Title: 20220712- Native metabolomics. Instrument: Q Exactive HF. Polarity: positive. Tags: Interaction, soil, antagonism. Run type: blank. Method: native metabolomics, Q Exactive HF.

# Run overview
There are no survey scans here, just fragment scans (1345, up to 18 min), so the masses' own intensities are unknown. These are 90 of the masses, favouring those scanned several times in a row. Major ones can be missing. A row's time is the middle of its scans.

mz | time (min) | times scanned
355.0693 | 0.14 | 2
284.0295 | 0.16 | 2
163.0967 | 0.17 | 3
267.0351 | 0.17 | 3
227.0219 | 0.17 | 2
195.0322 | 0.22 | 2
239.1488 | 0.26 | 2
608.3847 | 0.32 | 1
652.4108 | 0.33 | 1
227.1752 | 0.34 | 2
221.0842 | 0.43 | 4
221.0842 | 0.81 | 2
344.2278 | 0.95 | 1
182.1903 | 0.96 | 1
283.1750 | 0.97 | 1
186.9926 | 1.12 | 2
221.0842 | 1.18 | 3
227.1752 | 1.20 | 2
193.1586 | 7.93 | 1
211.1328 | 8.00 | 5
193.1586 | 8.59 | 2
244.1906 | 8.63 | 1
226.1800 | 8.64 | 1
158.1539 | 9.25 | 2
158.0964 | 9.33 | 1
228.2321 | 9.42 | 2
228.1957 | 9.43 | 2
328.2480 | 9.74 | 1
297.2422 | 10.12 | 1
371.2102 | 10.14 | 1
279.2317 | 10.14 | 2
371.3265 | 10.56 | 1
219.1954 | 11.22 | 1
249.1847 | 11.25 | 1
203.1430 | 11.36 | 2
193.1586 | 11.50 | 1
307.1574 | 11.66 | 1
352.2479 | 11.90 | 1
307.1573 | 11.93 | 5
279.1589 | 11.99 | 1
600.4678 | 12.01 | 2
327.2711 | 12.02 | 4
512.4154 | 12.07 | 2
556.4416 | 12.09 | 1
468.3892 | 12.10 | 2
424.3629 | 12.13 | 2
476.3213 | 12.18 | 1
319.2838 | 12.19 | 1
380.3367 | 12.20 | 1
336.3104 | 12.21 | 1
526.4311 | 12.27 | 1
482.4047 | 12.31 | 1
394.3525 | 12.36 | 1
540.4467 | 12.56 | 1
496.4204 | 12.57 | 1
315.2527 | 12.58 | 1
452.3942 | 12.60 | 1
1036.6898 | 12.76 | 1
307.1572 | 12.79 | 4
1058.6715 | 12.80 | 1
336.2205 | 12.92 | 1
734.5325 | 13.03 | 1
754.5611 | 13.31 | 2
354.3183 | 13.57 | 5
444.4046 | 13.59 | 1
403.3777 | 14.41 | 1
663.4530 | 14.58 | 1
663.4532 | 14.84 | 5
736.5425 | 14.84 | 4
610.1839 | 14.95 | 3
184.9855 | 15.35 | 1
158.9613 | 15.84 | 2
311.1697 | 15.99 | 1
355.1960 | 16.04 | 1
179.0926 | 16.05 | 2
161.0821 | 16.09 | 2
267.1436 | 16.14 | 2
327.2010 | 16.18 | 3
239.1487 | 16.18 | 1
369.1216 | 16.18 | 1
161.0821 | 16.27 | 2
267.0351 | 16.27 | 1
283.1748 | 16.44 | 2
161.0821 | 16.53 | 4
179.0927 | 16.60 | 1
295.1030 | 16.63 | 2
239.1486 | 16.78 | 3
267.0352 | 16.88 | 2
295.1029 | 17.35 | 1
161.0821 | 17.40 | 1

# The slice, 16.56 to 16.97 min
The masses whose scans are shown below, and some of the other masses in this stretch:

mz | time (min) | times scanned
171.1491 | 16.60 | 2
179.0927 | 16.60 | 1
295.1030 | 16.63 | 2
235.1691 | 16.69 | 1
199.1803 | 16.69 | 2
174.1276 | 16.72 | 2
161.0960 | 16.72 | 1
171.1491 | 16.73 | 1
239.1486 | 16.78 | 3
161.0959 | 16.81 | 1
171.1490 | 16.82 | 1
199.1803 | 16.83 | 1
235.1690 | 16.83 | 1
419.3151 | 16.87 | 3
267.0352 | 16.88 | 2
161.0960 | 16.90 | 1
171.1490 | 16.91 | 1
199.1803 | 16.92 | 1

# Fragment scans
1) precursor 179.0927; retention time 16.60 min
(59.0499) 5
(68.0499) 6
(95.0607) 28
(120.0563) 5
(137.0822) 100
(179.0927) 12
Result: Ion C8H11N4O+, likely [M+H]+ of C8H10N4O; structure open.
Annotated peaks: 59.0499 C3H7O+ | 68.0499 C4H6N+ | 95.0607 C5H7N2+ (C3H4N2O lost) | 120.0563 C6H6N3+ (C2H5NO lost) | 137.0822 C6H9N4+ (C2H2O lost) | 179.0927 C8H11N4O+ (precursor)

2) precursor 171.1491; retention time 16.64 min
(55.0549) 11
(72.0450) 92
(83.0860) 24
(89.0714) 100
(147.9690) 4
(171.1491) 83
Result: Ion C9H19N2O+, likely [M+H]+ of C9H18N2O; structure open.
Annotated peaks: 55.0549 C4H7+ | 72.0450 C3H6NO+ (C6H13N lost) | 83.0860 C6H11+ (C3H8N2O lost) | 89.0714 C3H9N2O+ (C6H10 lost) | 171.1491 C9H19N2O+ (precursor)
Ranked candidates for C9H18N2O [M+H]+: 3-Cyclohexyl-1,1-dimethylurea, CN(C)C(=O)NC1CCCCC1 (0.28) | not listed (0.72)

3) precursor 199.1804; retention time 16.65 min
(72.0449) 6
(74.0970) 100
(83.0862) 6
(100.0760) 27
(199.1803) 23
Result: Ion C11H23N2O+, likely [M+H]+ of C11H22N2O; structure open. Class: Organic carbonic acids and derivatives.
Annotated peaks: 72.0449 C3H6NO+ | 74.0970 C4H12N+ | 83.0862 C6H11+ | 100.0760 C5H10NO+ (C6H13N lost) | 199.1803 C11H23N2O+ (precursor)
Ranked candidates for C11H22N2O [M+H]+: 3-cyclohexyl-1,1-diethylurea, CCN(CC)C(=O)NC1CCCCC1 (0.20) | not listed (0.80)

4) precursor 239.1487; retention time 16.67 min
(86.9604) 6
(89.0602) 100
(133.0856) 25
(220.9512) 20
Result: [M+H]+ of C10H22O6; best candidate, uncertain: pentaethylene glycol, OCCOCCOCCOCCOCCO.
Annotated peaks: 89.0602 C4H9O2+ | 133.0856 C6H13O3+
Ranked candidates for C10H22O6 [M+H]+: pentaethylene glycol, OCCOCCOCCOCCOCCO (0.52) | not listed (0.48)

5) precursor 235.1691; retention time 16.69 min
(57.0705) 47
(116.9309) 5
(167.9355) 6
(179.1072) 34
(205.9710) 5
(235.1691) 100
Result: Ion C15H23O2+, likely [M+H]+ of C15H22O2; structure open.
Annotated peaks: 57.0705 C4H9+ | 179.1072 C11H15O2+ (C4H8 lost) | 235.1691 C15H23O2+ (precursor)
Ranked candidates for C15H22O2 [M+H]+: 3,5-Ditert-butyl-4-hydroxybenzaldehyde, CC(C)(C)c1cc(C=O)cc(C(C)(C)C)c1O (0.38) | 3,5-Di-tert-butylsalicylaldehyde, CC(C)(C)c1cc(C=O)c(O)c(C(C)(C)C)c1 (0.06) | not listed (0.56)

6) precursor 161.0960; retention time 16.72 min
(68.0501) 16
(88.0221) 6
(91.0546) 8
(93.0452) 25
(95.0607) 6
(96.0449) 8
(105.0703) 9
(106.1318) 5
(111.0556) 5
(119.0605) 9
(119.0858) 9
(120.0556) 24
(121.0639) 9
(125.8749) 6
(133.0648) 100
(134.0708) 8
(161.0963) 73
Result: Best ion formula, uncertain: C11H13O+.
Annotated peaks: 91.0546 C7H7+ (C4H6O lost) | 105.0703 C8H9+ (C3H4O lost) | 119.0858 C9H11+ (C2H2O lost) | 133.0648 C9H9O+ (C2H4 lost) | 161.0963 C11H13O+ (precursor)

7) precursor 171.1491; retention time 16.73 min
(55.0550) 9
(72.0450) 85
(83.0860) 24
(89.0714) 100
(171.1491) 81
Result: Ion C9H19N2O+, likely [M+H]+ of C9H18N2O; structure open.
Annotated peaks: 55.0550 C4H7+ | 72.0450 C3H6NO+ (C6H13N lost) | 83.0860 C6H11+ (C3H8N2O lost) | 89.0714 C3H9N2O+ (C6H10 lost) | 171.1491 C9H19N2O+ (precursor)
Ranked candidates for C9H18N2O [M+H]+: 3-Cyclohexyl-1,1-dimethylurea, CN(C)C(=O)NC1CCCCC1 (0.28) | not listed (0.72)

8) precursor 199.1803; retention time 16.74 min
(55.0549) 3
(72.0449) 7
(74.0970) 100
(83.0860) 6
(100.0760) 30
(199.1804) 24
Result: Ion C11H23N2O+, likely [M+H]+ of C11H22N2O; structure open. Class: Organic carbonic acids and derivatives.
Annotated peaks: 72.0449 C3H6NO+ | 74.0970 C4H12N+ | 83.0860 C6H11+ | 100.0760 C5H10NO+ (C6H13N lost) | 199.1804 C11H23N2O+ (precursor)
Ranked candidates for C11H22N2O [M+H]+: 3-cyclohexyl-1,1-diethylurea, CCN(CC)C(=O)NC1CCCCC1 (0.20) | not listed (0.80)

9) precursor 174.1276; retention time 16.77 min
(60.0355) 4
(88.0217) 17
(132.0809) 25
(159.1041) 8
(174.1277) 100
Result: Ion C12H16N+, likely [M+H]+ of C12H15N; structure open.
Annotated peaks: 132.0809 C9H10N+ (C3H6 lost) | 159.1041 C11H13N+• | 174.1277 C12H16N+ (precursor)
Ranked candidates for C12H15N [M+H]+: 2,2,4-Trimethyl-1,2-dihydroquinoline, CC1=CC(C)(C)Nc2ccccc21 (0.27) | not listed (0.73)

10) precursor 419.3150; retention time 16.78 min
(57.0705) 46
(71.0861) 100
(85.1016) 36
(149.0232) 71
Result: Low-mass fragments fit 149.0232 C8H5O3+, 85.1016 C6H13+, 71.0861 C5H11+. Often a marker: 149.0232 (phthalate); isomers are possible. Formula: undetermined. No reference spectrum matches.

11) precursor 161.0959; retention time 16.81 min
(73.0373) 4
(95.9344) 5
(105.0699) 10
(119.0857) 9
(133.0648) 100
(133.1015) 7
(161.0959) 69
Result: Composition C11H13O+; not identified further.
Annotated peaks: 105.0699 C8H9+ (C3H4O lost) | 119.0857 C9H11+ (C2H2O lost) | 133.0648 C9H9O+ (C2H4 lost) | 133.1015 C10H13+ (CO lost) | 161.0959 C11H13O+ (precursor)

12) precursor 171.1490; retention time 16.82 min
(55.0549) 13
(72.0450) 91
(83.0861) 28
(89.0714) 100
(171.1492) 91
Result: Ion C9H19N2O+, likely [M+H]+ of C9H18N2O; structure open.
Annotated peaks: 55.0549 C4H7+ | 72.0450 C3H6NO+ (C6H13N lost) | 83.0861 C6H11+ (C3H8N2O lost) | 89.0714 C3H9N2O+ (C6H10 lost) | 171.1492 C9H19N2O+ (precursor)
Ranked candidates for C9H18N2O [M+H]+: 3-Cyclohexyl-1,1-dimethylurea, CN(C)C(=O)NC1CCCCC1 (0.28) | not listed (0.72)

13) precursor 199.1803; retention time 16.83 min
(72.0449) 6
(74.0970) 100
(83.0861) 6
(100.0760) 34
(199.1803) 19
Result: Ion C11H23N2O+, likely [M+H]+ of C11H22N2O; structure open. Class: Organic carbonic acids and derivatives.
Annotated peaks: 72.0449 C3H6NO+ | 74.0970 C4H12N+ | 83.0861 C6H11+ | 100.0760 C5H10NO+ (C6H13N lost) | 199.1803 C11H23N2O+ (precursor)
Ranked candidates for C11H22N2O [M+H]+: 3-cyclohexyl-1,1-diethylurea, CCN(CC)C(=O)NC1CCCCC1 (0.20) | not listed (0.80)

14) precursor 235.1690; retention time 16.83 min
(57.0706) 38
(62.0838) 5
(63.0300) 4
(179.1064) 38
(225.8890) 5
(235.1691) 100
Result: Ion C15H23O2+, likely [M+H]+ of C15H22O2; structure open.
Annotated peaks: 57.0706 C4H9+ | 179.1064 C11H15O2+ (C4H8 lost) | 235.1691 C15H23O2+ (precursor)
Ranked candidates for C15H22O2 [M+H]+: 3,5-Ditert-butyl-4-hydroxybenzaldehyde, CC(C)(C)c1cc(C=O)cc(C(C)(C)C)c1O (0.34) | 3,5-Di-tert-butylsalicylaldehyde, CC(C)(C)c1cc(C=O)c(O)c(C(C)(C)C)c1 (0.06) | not listed (0.60)

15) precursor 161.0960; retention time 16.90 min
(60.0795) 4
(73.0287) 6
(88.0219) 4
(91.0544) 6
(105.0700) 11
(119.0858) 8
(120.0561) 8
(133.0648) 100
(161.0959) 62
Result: Composition C11H13O+; not identified further.
Annotated peaks: 91.0544 C7H7+ (C4H6O lost) | 105.0700 C8H9+ (C3H4O lost) | 119.0858 C9H11+ (C2H2O lost) | 133.0648 C9H9O+ (C2H4 lost) | 161.0959 C11H13O+ (precursor)
Ranked candidates for C11H14O2 [M+H-H2O]+: 3-(4-ethylphenyl)propanoic Acid, CCc1ccc(CCC(=O)O)cc1 (0.06) | Ethyl 3-phenylpropionate, CCOC(=O)CCc1ccccc1 (0.06) | not listed (0.88)

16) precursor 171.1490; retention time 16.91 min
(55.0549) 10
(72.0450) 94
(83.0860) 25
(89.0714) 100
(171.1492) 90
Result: Ion C9H19N2O+, likely [M+H]+ of C9H18N2O; structure open.
Annotated peaks: 55.0549 C4H7+ | 72.0450 C3H6NO+ (C6H13N lost) | 83.0860 C6H11+ (C3H8N2O lost) | 89.0714 C3H9N2O+ (C6H10 lost) | 171.1492 C9H19N2O+ (precursor)
Ranked candidates for C9H18N2O [M+H]+: 3-Cyclohexyl-1,1-dimethylurea, CN(C)C(=O)NC1CCCCC1 (0.28) | not listed (0.72)

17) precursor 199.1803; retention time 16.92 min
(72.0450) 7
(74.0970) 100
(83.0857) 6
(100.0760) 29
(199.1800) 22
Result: Ion C11H23N2O+, likely [M+H]+ of C11H22N2O; structure open. Class: Organic carbonic acids and derivatives.
Annotated peaks: 72.0450 C3H6NO+ | 74.0970 C4H12N+ | 83.0857 C6H11+ | 100.0760 C5H10NO+ (C6H13N lost) | 199.1800 C11H23N2O+ (precursor)
Ranked candidates for C11H22N2O [M+H]+: 3-cyclohexyl-1,1-diethylurea, CCN(CC)C(=O)NC1CCCCC1 (0.20) | not listed (0.80)

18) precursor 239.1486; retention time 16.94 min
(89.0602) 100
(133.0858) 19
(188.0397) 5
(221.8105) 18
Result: Ion C10H23O6+, likely [M+H]+ of C10H22O6; structure open.
Annotated peaks: 89.0602 C4H9O2+ | 133.0858 C6H13O3+
Ranked candidates for C10H22O6 [M+H]+: pentaethylene glycol, OCCOCCOCCOCCOCCO (0.46) | not listed (0.54)

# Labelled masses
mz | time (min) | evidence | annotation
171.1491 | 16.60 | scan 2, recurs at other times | probably C9H18N2O [M+H]+ (perhaps background, or a peak's tail)
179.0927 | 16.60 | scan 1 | probably C8H10N4O [M+H]+
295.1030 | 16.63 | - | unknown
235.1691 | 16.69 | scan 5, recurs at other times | probably C15H22O2 [M+H]+ (perhaps background, or a peak's tail)
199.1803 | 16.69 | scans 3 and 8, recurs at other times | probably C11H22N2O [M+H]+ (perhaps background, or a peak's tail)
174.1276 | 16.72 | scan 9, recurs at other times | probably C12H15N [M+H]+ (perhaps background, or a peak's tail)
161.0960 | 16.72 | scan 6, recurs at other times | tentatively C11H13O+ (perhaps background, or a peak's tail)
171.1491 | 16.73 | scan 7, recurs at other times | probably C9H18N2O [M+H]+ (perhaps background, or a peak's tail)
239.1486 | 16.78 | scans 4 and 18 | tentatively pentaethylene glycol, C10H22O6 [M+H]+, usually a lab contaminant
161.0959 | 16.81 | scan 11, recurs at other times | C11H13O+ (perhaps background, or a peak's tail)
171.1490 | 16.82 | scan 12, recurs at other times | probably C9H18N2O [M+H]+ (perhaps background, or a peak's tail)
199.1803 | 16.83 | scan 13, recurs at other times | probably C11H22N2O [M+H]+ (perhaps background, or a peak's tail)
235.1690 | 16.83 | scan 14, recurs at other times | probably C15H22O2 [M+H]+ (perhaps background, or a peak's tail)
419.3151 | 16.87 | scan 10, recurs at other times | unknown (perhaps background, or a peak's tail)
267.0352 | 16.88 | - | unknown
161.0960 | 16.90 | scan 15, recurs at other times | C11H13O+ (perhaps background, or a peak's tail)
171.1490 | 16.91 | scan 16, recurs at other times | probably C9H18N2O [M+H]+ (perhaps background, or a peak's tail)
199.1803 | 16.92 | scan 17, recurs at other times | probably C11H22N2O [M+H]+ (perhaps background, or a peak's tail)